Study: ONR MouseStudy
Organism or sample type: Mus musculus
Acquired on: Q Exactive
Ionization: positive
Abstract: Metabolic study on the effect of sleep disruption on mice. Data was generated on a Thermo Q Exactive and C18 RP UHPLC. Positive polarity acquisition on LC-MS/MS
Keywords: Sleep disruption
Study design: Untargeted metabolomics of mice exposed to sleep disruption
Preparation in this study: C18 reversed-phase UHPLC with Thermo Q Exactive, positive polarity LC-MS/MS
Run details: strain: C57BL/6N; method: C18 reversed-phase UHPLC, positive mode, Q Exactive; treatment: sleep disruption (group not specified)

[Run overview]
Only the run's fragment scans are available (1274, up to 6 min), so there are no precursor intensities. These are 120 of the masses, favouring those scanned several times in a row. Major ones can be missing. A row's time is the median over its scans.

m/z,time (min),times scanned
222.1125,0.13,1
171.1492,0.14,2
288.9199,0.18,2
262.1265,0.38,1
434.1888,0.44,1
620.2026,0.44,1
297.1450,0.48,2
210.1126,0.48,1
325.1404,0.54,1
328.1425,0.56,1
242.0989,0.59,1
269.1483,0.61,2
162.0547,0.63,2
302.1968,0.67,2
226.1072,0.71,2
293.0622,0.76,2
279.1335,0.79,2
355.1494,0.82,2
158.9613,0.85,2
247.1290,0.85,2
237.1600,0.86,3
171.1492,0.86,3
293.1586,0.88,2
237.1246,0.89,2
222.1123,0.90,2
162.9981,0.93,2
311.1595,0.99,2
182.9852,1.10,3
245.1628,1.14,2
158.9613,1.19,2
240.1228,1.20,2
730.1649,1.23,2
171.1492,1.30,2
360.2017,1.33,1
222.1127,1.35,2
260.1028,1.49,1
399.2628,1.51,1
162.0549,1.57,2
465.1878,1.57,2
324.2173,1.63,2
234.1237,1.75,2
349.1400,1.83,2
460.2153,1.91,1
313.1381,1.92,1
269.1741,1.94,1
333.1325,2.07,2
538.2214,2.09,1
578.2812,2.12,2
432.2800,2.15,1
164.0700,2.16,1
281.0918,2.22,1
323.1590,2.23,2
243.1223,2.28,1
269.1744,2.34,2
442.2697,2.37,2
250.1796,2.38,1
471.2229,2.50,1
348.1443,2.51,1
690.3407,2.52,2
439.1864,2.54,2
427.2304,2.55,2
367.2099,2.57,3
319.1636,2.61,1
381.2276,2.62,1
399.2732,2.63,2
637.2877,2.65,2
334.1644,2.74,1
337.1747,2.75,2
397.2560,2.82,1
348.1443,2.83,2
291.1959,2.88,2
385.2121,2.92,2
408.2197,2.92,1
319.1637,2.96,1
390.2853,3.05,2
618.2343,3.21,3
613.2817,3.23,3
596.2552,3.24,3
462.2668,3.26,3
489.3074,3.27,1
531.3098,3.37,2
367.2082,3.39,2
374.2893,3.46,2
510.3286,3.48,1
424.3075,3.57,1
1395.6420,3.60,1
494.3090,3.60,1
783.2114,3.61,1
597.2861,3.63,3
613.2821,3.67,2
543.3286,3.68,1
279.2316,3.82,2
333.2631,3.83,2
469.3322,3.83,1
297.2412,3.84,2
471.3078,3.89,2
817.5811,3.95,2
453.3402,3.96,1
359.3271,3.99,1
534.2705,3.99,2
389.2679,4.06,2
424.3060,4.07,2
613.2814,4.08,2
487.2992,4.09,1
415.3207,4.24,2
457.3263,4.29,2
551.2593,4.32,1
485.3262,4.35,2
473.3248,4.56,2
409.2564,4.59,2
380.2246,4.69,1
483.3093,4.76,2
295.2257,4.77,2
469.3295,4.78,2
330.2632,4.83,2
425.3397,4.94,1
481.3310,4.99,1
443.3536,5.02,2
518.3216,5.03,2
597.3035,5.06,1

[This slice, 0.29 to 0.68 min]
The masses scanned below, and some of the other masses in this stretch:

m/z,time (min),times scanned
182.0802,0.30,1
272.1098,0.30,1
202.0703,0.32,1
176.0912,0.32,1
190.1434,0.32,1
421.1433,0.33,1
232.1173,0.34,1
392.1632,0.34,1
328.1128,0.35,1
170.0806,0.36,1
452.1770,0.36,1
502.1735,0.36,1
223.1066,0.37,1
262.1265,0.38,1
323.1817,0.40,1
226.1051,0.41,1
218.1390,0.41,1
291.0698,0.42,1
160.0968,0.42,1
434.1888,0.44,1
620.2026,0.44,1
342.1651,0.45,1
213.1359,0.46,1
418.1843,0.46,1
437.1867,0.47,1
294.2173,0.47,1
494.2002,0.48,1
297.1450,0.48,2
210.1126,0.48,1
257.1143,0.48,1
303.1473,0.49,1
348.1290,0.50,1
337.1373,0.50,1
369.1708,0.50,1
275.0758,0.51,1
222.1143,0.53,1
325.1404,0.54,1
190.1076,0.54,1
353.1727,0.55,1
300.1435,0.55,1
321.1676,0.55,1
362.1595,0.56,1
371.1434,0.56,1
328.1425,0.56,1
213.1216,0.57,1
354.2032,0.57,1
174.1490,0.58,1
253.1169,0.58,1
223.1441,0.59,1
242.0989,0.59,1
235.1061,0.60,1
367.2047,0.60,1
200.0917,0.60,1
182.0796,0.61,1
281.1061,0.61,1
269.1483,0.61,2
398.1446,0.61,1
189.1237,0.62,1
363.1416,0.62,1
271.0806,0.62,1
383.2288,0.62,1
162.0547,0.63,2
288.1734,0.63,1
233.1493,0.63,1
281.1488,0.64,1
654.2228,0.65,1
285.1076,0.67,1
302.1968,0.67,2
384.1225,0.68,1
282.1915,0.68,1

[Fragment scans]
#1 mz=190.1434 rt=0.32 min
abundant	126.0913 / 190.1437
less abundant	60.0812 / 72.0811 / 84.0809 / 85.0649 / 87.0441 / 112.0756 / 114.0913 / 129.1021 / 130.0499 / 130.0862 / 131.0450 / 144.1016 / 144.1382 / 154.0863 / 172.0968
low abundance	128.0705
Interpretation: Likely formula C9H19NO3 ([M+H]+, ion C9H20NO3+).
Annotated peaks:
  60.0812 C3H10N+
  72.0811 C4H10N+
  84.0809 C5H10N+
  85.0649 C5H9O+
  87.0441 C4H7O2+
  112.0756 C6H10NO+
  114.0913 C6H12NO+ (loss of C3H8O2)
  126.0913 C7H12NO+
  128.0705 C6H10NO2+
  130.0862 C6H12NO2+ (loss of C3H8O)
  144.1016 C7H14NO2+ (loss of C2H6O)
  144.1382 C8H18NO+ (loss of CH2O2)
  190.1437 precursor

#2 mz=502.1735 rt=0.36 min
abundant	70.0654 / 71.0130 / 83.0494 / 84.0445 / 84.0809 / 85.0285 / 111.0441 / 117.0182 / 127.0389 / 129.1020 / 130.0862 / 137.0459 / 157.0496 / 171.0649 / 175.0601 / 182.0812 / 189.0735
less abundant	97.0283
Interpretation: Tentative composition C18H32NO15+.
Annotated peaks:
  71.0130 C3H3O2+
  83.0494 C5H7O+
  85.0285 C4H5O2+
  97.0283 C5H5O2+
  111.0441 C6H7O2+
  117.0182 C4H5O4+
  127.0389 C6H7O3+
  157.0496 C7H9O4+
  171.0649 C8H11O4+
  175.0601 C7H11O5+
  182.0812 C9H12NO3+

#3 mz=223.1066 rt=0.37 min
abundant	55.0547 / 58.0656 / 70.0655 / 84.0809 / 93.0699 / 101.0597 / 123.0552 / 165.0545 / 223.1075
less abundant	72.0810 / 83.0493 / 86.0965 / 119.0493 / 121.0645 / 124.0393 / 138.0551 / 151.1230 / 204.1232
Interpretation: Best formula C11H14N2O3 as [M+H]+; not identified further.
Annotated peaks:
  55.0547 C4H7+
  58.0656 C3H8N+
  70.0655 C4H8N+
  72.0810 C4H10N+
  83.0493 C5H7O+
  84.0809 C5H10N+
  86.0965 C5H12N+
  93.0699 C7H9+
  101.0597 C5H9O2+
  119.0493 C8H7O+
  121.0645 C8H9O+
  123.0552 C6H7N2O+
  124.0393 C6H6NO2+ (loss of C5H9NO)
  138.0551 C7H8NO2+ (loss of C4H7NO)
  151.1230 C9H15N2+ (loss of C2O3)
  165.0545 C9H9O3+ (loss of C2H6N2)
  223.1075 precursor

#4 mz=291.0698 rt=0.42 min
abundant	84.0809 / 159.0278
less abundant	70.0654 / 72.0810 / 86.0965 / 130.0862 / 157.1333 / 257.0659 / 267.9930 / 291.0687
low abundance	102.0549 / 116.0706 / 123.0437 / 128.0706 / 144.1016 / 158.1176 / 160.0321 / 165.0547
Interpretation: [M+Na]+ of C10H12N4O5, probably Inosine, O=c1nc[nH]c2c1ncn2C1OC(CO)C(O)C1O. Class: Purine nucleosides. This ion alone may not settle the call.
Annotated peaks:
  70.0654 C4H8N+
  72.0810 C4H10N+
  84.0809 C5H10N+
  116.0706 C5H10NO2+
  159.0278 C5H4N4NaO+
  291.0687 precursor

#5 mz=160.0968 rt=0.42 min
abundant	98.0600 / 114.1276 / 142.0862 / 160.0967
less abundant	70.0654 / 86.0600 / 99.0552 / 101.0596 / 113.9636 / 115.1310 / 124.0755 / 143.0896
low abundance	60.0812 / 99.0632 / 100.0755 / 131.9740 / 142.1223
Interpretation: Likely formula C7H13NO3 ([M+H]+, ion C7H14NO3+). Class: Pyrrolidines.
Candidates for C7H13NO3 [M+H]+, with the chance of each:
  1-(2,3-dihydroxypropyl)pyrrolidin-2-one, O=C1CCCN1CC(O)CO (in silico) (0.19)
  not listed (0.81)
Annotated peaks:
  60.0812 C3H10N+
  70.0654 C4H8N+ (loss of C3H6O3)
  86.0600 C4H8NO+ (loss of C3H6O2)
  98.0600 C5H8NO+ (loss of C2H6O2)
  101.0596 C5H9O2+ (loss of C2H5NO)
  124.0755 C7H10NO+ (loss of 2 H2O)
  142.0862 C7H12NO2+ (loss of H2O)
  160.0967 precursor

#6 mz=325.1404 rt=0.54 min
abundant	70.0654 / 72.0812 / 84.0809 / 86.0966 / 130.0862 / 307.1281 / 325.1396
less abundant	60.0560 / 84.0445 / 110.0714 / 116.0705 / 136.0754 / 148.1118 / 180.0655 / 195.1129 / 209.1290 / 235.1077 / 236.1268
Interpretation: Likely formula C15H20N2O6 ([M+H]+, ion C15H21N2O6+). A better scan would help confirm this.
Annotated peaks:
  70.0654 C4H8N+
  72.0812 C4H10N+
  84.0445 C4H6NO+
  84.0809 C5H10N+
  86.0966 C5H12N+
  116.0705 C5H10NO2+
  130.0862 C6H12NO2+
  136.0754 C8H10NO+
  148.1118 C10H14N+
  180.0655 C9H10NO3+
  195.1129 C10H15N2O2+
  209.1290 C11H17N2O2+
  235.1077 C12H15N2O3+ (loss of C3H6O3)
  236.1268 C13H18NO3+ (loss of C2H3NO3)
  307.1281 C15H19N2O5+ (loss of H2O)
  325.1396 precursor

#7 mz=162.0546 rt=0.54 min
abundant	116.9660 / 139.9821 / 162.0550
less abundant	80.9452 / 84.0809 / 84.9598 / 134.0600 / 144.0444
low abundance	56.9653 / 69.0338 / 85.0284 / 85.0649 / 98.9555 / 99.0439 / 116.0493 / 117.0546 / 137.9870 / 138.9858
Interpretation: The ion is C9H8NO2+. A better scan would help confirm this.

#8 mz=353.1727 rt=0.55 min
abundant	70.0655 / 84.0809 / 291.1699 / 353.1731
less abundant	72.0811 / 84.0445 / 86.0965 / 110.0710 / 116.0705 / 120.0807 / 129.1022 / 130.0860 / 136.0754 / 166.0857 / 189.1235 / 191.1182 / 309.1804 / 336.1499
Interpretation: Small ions: 120.0807 C8H10N+, 116.0705 C5H10NO2+, 86.0965 C5H12N+, 84.0809 C5H10N+, 84.0445 C4H6NO+, 72.0811 C4H10N+, 70.0655 C4H8N+. Formula candidates: C14H29N2O6S+ 0.50; C17H25N2O6+ 0.13. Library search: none.

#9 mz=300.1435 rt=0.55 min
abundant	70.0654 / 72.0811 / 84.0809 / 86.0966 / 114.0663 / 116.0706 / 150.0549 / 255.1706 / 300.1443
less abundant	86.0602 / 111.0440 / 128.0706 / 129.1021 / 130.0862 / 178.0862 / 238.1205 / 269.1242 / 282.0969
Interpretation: Tentative composition C14H22NO6+. This ion alone may not settle the call.
Annotated peaks:
  70.0654 C4H8N+
  72.0811 C4H10N+
  84.0809 C5H10N+
  86.0602 C4H8NO+
  86.0966 C5H12N+
  111.0440 C6H7O2+
  116.0706 C5H10NO2+
  128.0706 C6H10NO2+
  130.0862 C6H12NO2+
  150.0549 C8H8NO2+
  178.0862 C10H12NO2+
  300.1443 precursor

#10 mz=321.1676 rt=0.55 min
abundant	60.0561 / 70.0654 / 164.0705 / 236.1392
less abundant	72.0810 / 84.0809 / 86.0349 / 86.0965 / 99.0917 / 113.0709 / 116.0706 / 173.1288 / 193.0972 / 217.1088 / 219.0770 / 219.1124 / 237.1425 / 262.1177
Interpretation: Tentative composition C13H25N2O7+. A better scan would help confirm this.
Annotated peaks:
  70.0654 C4H8N+
  72.0810 C4H10N+
  84.0809 C5H10N+
  86.0965 C5H12N+
  99.0917 C5H11N2+
  113.0709 C5H9N2O+
  116.0706 C5H10NO2+
  164.0705 C9H10NO2+
  173.1288 C8H17N2O2+
  193.0972 C10H13N2O2+
  219.0770 C11H11N2O3+
  219.1124 C12H15N2O2+

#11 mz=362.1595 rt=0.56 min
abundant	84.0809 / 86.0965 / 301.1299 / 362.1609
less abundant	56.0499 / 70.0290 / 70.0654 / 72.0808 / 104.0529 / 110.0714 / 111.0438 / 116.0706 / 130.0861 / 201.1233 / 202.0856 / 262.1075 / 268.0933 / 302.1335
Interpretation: Tentative composition C19H24NO6+.
Candidates for C19H23NO6 [M+H]+, with the chance of each:
  Cc1cc2c(O)c3c(=O)ccoc3c(OCC(O)CNCC(C)C)c2o1 (0.35)
  not listed (0.65)
Annotated peaks:
  56.0499 C3H6N+
  70.0290 C3H4NO+
  70.0654 C4H8N+
  72.0808 C4H10N+
  84.0809 C5H10N+
  86.0965 C5H12N+
  111.0438 C6H7O2+
  116.0706 C5H10NO2+
  130.0861 C6H12NO2+
  202.0856 C12H12NO2+
  262.1075 C14H16NO4+
  362.1609 precursor

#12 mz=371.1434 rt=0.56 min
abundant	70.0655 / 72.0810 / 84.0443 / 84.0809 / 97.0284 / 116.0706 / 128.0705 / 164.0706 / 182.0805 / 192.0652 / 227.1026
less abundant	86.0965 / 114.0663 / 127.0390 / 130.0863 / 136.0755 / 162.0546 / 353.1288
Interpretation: Tentative composition C16H23N2O8+.
Annotated peaks:
  70.0655 C4H8N+
  72.0810 C4H10N+
  84.0443 C4H6NO+
  84.0809 C5H10N+
  86.0965 C5H12N+
  97.0284 C5H5O2+
  116.0706 C5H10NO2+
  127.0390 C6H7O3+
  128.0705 C6H10NO2+
  130.0863 C6H12NO2+
  136.0755 C8H10NO+
  162.0546 C9H8NO2+
  164.0706 C9H10NO2+
  182.0805 C9H12NO3+
  192.0652 C10H10NO3+
  227.1026 C10H15N2O4+

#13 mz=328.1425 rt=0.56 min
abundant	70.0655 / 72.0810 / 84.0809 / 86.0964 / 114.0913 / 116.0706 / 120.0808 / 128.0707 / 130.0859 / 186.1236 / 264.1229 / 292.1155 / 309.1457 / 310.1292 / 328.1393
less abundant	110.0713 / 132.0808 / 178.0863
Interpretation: Small ions: 132.0808 C9H10N+, 120.0808 C8H10N+, 116.0706 C5H10NO2+, 86.0964 C5H12N+, 84.0809 C5H10N+, 72.0810 C4H10N+, 70.0655 C4H8N+. Formula candidates: C15H23ClN3O3+ 0.08. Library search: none.

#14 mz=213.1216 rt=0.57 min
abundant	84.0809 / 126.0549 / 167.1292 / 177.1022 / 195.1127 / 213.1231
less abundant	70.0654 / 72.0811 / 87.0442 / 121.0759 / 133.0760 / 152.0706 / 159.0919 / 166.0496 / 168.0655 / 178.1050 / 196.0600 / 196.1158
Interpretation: Tentative composition C10H17N2O3+. A better scan would help confirm this.
Annotated peaks:
  70.0654 C4H8N+
  72.0811 C4H10N+
  84.0809 C5H10N+
  87.0442 C4H7O2+
  121.0759 C7H9N2+ (loss of C3H8O3)
  126.0549 C6H8NO2+ (loss of C4H9NO)
  133.0760 C8H9N2+
  152.0706 C8H10NO2+ (loss of C2H7NO)
  159.0919 C10H11N2+ (loss of 3 H2O)
  168.0655 C8H10NO3+ (loss of C2H7N)
  177.1022 C10H13N2O+ (loss of 2 H2O)
  195.1127 C10H15N2O2+ (loss of H2O)
  213.1231 precursor

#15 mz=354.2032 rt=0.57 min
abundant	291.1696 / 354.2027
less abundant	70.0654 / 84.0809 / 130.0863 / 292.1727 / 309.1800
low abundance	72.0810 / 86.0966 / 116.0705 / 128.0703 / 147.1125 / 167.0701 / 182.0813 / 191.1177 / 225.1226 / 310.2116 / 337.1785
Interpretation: Formula candidates: C17H28N3O5+ 0.51. If right, neutral C17H27N3O5, [M+H]+. If C17H28N3O5+: assigned product ions: 310.2116 C16H28N3O3+, 309.1800 C16H25N2O4+, 291.1696 C16H23N2O3+, 225.1226 C11H17N2O3+, 191.1177 C11H15N2O+, 182.0813 C9H12NO3+, 167.0701 C9H11O3+, 147.1125 C6H15N2O2+, 130.0863 C6H12NO2+, 128.0703 C6H10NO2+, 116.0705 C5H10NO2+, 86.0966 C5H12N+, 84.0809 C5H10N+, 72.0810 C4H10N+, 70.0654 C4H8N+. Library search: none.

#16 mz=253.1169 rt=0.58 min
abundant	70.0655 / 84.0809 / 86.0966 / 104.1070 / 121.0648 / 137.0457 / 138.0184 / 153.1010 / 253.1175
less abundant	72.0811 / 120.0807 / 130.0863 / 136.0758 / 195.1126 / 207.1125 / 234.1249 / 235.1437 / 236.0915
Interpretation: Tentative composition C10H18N2NaO4+. A better scan would help confirm this.
Candidates for C10H18N2O4 [M+Na]+, with the chance of each:
  N,N'-Diacetyl-lysine, CC(=O)NCCCCC(NC(C)=O)C(=O)O (0.24)
  not listed (0.76)
Annotated peaks:
  70.0655 C4H8N+
  72.0811 C4H10N+
  84.0809 C5H10N+
  86.0966 C5H12N+
  104.1070 C5H14NO+
  120.0807 C8H10N+
  121.0648 C8H9O+
  130.0863 C6H12NO2+
  136.0758 C8H10NO+
  138.0184 C6H4NO3+
  195.1126 C10H15N2O2+
  253.1175 precursor

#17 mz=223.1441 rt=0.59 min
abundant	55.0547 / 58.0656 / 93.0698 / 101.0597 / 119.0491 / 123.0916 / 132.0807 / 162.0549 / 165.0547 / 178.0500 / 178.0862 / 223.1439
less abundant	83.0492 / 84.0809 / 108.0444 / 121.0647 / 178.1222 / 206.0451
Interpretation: The ion is C12H19N2O2+. A better scan would help confirm this.
Annotated peaks:
  55.0547 C4H7+
  58.0656 C3H8N+
  83.0492 C5H7O+
  84.0809 C5H10N+
  93.0698 C7H9+
  101.0597 C5H9O2+
  108.0444 C6H6NO+
  119.0491 C8H7O+
  121.0647 C8H9O+
  123.0916 C7H11N2+
  132.0807 C9H10N+ (loss of C3H9NO2)
  178.0862 C10H12NO2+ (loss of C2H7N)
  178.1222 C11H16NO+ (loss of CH3NO)
  223.1439 precursor

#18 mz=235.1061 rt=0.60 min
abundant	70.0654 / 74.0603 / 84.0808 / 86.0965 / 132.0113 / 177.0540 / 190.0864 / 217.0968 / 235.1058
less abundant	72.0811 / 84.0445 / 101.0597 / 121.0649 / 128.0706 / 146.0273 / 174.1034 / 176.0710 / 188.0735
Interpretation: Precursor loses H2O to 217.0968. Small ions: 86.0965 C5H12N+, 84.0808 C5H10N+, 84.0445 C4H6NO+, 74.0603 C3H8NO+, 72.0811 C4H10N+, 70.0654 C4H8N+. No confident formula. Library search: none.

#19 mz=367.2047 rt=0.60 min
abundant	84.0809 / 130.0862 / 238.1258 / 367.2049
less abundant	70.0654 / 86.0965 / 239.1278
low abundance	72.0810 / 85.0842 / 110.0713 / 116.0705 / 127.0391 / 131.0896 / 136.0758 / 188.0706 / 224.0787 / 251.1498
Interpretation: Small ions: 86.0965 C5H12N+, 84.0809 C5H10N+, 70.0654 C4H8N+. Formula candidates: C19H31N2O3S+ 0.21. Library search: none.

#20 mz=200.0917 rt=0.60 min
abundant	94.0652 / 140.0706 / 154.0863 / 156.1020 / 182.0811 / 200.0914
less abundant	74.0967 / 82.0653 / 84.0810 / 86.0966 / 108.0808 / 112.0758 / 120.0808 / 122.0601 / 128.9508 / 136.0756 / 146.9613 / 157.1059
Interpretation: Likely formula C9H13NO4 ([M+H]+, ion C9H14NO4+). A better scan would help confirm this.
Candidates for C9H13NO4 [M+H]+, with the chance of each:
  Anticapsin, NC(CC1CCC(=O)C2OC12)C(=O)O (0.07)
  2-(4-acetyl-5-methyl-2-oxopyrrolidin-3-yl)acetic acid, CC(=O)C1C(C)NC(=O)C1CC(=O)O (0.04)
  not listed (0.89)
Annotated peaks:
  82.0653 C5H8N+
  84.0810 C5H10N+
  86.0966 C5H12N+
  94.0652 C6H8N+
  108.0808 C7H10N+ (loss of C2H4O4)
  112.0758 C6H10NO+ (loss of C3H4O3)
  120.0808 C8H10N+ (loss of CH4O4)
  122.0601 C7H8NO+ (loss of C2H6O3)
  136.0756 C8H10NO+ (loss of CH2O2 + H2O)
  140.0706 C7H10NO2+ (loss of C2H4O2)
  154.0863 C8H12NO2+ (loss of CH2O2)
  156.1020 C8H14NO2+ (loss of CO2)
  182.0811 C9H12NO3+ (loss of H2O)
  200.0914 precursor

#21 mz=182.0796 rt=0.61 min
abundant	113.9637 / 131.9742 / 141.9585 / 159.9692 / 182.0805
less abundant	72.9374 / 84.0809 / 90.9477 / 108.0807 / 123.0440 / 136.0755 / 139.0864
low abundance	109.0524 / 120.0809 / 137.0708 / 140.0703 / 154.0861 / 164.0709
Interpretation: Precursor loses CH2O2 to 136.0755. Small ions: 108.0807 C7H10N+, 84.0809 C5H10N+. No confident formula. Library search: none.

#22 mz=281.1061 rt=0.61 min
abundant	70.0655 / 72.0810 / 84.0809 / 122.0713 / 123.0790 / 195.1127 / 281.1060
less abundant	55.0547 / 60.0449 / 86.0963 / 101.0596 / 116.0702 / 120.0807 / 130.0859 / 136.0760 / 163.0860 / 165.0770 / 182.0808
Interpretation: [M+H]+ of C12H16N4O2S; best candidate, uncertain: Cc1ncc(Cn2c(C)c(CCO)sc2=O)c(N)n1. A better scan would help confirm this.
Candidates for C12H16N4O2S [M+H]+, with the chance of each:
  Cc1ncc(Cn2c(C)c(CCO)sc2=O)c(N)n1 (0.59)
  not listed (0.41)
Annotated peaks:
  55.0547 C4H7+
  60.0449 C2H6NO+
  70.0655 C4H8N+
  72.0810 C4H10N+
  84.0809 C5H10N+
  86.0963 C5H12N+
  101.0596 C5H9O2+
  116.0702 C5H10NO2+
  120.0807 C8H10N+
  122.0713 C6H8N3+
  130.0859 C6H12NO2+
  136.0760 C8H10NO+
  163.0860 C9H11N2O+
  165.0770 C7H9N4O+
  195.1127 C10H15N2O2+ (loss of C2H2N2S)
  281.1060 precursor

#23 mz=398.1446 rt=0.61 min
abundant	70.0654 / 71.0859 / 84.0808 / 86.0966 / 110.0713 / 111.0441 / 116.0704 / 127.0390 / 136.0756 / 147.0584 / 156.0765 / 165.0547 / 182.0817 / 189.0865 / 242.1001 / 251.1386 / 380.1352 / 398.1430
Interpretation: Precursor loses H2O to 380.1352. Small ions: 116.0704 C5H10NO2+, 86.0966 C5H12N+, 84.0808 C5H10N+, 71.0859 C5H11+, 70.0654 C4H8N+. No confident formula. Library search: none.

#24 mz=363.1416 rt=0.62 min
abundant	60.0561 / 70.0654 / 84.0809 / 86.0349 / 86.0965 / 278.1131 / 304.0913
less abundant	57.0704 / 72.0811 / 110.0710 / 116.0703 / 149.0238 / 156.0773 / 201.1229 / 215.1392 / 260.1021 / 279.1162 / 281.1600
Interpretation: Small ions: 116.0703 C5H10NO2+, 86.0965 C5H12N+, 84.0809 C5H10N+, 72.0811 C4H10N+, 70.0654 C4H8N+, 57.0704 C4H9+. No confident formula. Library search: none.

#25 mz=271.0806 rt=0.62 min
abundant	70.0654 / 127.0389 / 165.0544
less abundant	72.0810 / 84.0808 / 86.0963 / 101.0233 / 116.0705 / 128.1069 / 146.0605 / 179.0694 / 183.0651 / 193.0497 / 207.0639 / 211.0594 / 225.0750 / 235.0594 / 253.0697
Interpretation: Precursor loses H2O to 253.0697, 2 H2O to 235.0594, CH2O2 to 225.0750, CH2O2 + H2O to 207.0639. Small ions: 116.0705 C5H10NO2+, 101.0233 C4H5O3+, 84.0808 C5H10N+, 70.0654 C4H8N+. No confident formula. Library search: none.

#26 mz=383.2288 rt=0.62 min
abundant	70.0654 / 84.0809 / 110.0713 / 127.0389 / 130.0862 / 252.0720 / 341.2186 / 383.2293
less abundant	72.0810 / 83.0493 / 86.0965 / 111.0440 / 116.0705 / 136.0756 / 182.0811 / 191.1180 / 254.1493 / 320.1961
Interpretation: Precursor loses C2H2O to 341.2186. Small ions: 116.0705 C5H10NO2+, 86.0965 C5H12N+, 84.0809 C5H10N+, 72.0810 C4H10N+, 70.0654 C4H8N+. No confident formula. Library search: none.

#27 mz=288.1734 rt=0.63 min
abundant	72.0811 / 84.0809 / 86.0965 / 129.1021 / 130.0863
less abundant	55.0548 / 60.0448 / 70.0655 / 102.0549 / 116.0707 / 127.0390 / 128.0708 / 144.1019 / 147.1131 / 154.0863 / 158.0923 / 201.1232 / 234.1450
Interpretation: Small ions: 116.0707 C5H10NO2+, 102.0549 C4H8NO2+, 86.0965 C5H12N+, 84.0809 C5H10N+, 72.0811 C4H10N+, 70.0655 C4H8N+, 60.0448 C2H6NO+, 55.0548 C4H7+. Formula candidates: C13H26N3O2S+ 0.10. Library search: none.

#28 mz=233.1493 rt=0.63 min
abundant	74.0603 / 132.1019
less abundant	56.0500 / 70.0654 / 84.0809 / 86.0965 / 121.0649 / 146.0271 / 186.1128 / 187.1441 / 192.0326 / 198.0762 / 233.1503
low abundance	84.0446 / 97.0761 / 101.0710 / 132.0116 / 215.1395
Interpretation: Likely formula C10H20N2O4 ([M+H]+, ion C10H21N2O4+). Class: Carboxylic acids and derivatives.
Annotated peaks:
  56.0500 C3H6N+
  70.0654 C4H8N+
  74.0603 C3H8NO+
  84.0446 C4H6NO+
  84.0809 C5H10N+
  86.0965 C5H12N+
  101.0710 C4H9N2O+
  121.0649 C8H9O+
  132.1019 C6H14NO2+
  186.1128 C9H16NO3+ (loss of CH5NO)
  187.1441 C9H19N2O2+ (loss of CH2O2)
  215.1395 C10H19N2O3+ (loss of H2O)
  233.1503 precursor

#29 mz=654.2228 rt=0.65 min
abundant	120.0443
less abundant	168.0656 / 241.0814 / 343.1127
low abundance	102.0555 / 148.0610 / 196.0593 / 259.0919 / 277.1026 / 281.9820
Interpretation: The ion is C27H36N5O14+. Class: Carboxylic acids and derivatives.
Annotated peaks:
  120.0443 C7H6NO+
  168.0656 C8H10NO3+
  241.0814 C10H13N2O5+
  259.0919 C10H15N2O6+

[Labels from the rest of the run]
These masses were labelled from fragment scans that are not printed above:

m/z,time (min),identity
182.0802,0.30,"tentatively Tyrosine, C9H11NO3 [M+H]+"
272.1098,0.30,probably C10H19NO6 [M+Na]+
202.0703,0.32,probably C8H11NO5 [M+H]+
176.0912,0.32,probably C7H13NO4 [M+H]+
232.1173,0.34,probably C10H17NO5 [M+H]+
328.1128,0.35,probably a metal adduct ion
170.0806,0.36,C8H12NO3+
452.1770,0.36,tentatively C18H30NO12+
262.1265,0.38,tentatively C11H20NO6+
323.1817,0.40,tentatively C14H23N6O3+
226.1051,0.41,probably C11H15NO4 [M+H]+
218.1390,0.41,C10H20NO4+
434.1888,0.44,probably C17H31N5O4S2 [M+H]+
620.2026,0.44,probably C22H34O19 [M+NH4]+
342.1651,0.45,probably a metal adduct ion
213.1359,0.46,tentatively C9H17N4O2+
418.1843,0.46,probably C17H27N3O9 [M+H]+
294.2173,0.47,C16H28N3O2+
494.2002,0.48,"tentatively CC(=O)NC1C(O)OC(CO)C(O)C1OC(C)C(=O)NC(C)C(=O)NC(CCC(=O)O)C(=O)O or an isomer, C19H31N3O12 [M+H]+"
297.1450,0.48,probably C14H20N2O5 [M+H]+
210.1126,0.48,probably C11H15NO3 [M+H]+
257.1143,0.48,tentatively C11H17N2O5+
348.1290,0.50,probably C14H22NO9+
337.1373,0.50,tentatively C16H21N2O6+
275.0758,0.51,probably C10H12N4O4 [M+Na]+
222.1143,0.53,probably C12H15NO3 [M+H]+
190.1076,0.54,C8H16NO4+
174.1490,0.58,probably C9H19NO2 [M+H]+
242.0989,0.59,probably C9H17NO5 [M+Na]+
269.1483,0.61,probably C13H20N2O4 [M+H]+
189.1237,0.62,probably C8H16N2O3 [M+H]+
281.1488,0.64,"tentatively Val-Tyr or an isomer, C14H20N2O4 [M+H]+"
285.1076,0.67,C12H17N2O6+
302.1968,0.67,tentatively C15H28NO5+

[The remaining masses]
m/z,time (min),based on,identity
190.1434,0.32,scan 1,probably C9H19NO3 [M+H]+
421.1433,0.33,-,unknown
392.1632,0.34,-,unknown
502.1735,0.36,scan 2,tentatively C18H32NO15+
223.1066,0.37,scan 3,probably C11H14N2O3 [M+H]+
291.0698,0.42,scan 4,"likely Inosine, C10H12N4O5 [M+Na]+"
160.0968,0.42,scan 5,probably C7H13NO3 [M+H]+
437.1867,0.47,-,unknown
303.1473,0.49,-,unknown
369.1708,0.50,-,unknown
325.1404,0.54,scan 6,probably C15H20N2O6 [M+H]+
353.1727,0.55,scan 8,unknown
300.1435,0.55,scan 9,tentatively C14H22NO6+
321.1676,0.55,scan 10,tentatively C13H25N2O7+
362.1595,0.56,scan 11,tentatively C19H24NO6+
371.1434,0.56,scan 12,tentatively C16H23N2O8+
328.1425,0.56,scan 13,unknown
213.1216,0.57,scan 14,tentatively C10H17N2O3+
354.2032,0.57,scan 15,unknown
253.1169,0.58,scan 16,tentatively C10H18N2NaO4+
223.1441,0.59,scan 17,probably C12H19N2O2+
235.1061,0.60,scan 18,unknown
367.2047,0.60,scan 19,unknown
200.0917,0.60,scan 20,probably C9H13NO4 [M+H]+
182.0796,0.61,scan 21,unknown
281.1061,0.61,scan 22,"tentatively Cc1ncc(Cn2c(C)c(CCO)sc2=O)c(N)n1, C12H16N4O2S [M+H]+"
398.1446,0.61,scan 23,unknown
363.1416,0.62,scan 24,unknown
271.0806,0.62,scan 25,unknown
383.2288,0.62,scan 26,unknown
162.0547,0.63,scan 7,probably C9H8NO2+
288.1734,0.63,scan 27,unknown
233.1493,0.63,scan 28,probably C10H20N2O4 [M+H]+
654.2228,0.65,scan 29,C27H36N5O14+
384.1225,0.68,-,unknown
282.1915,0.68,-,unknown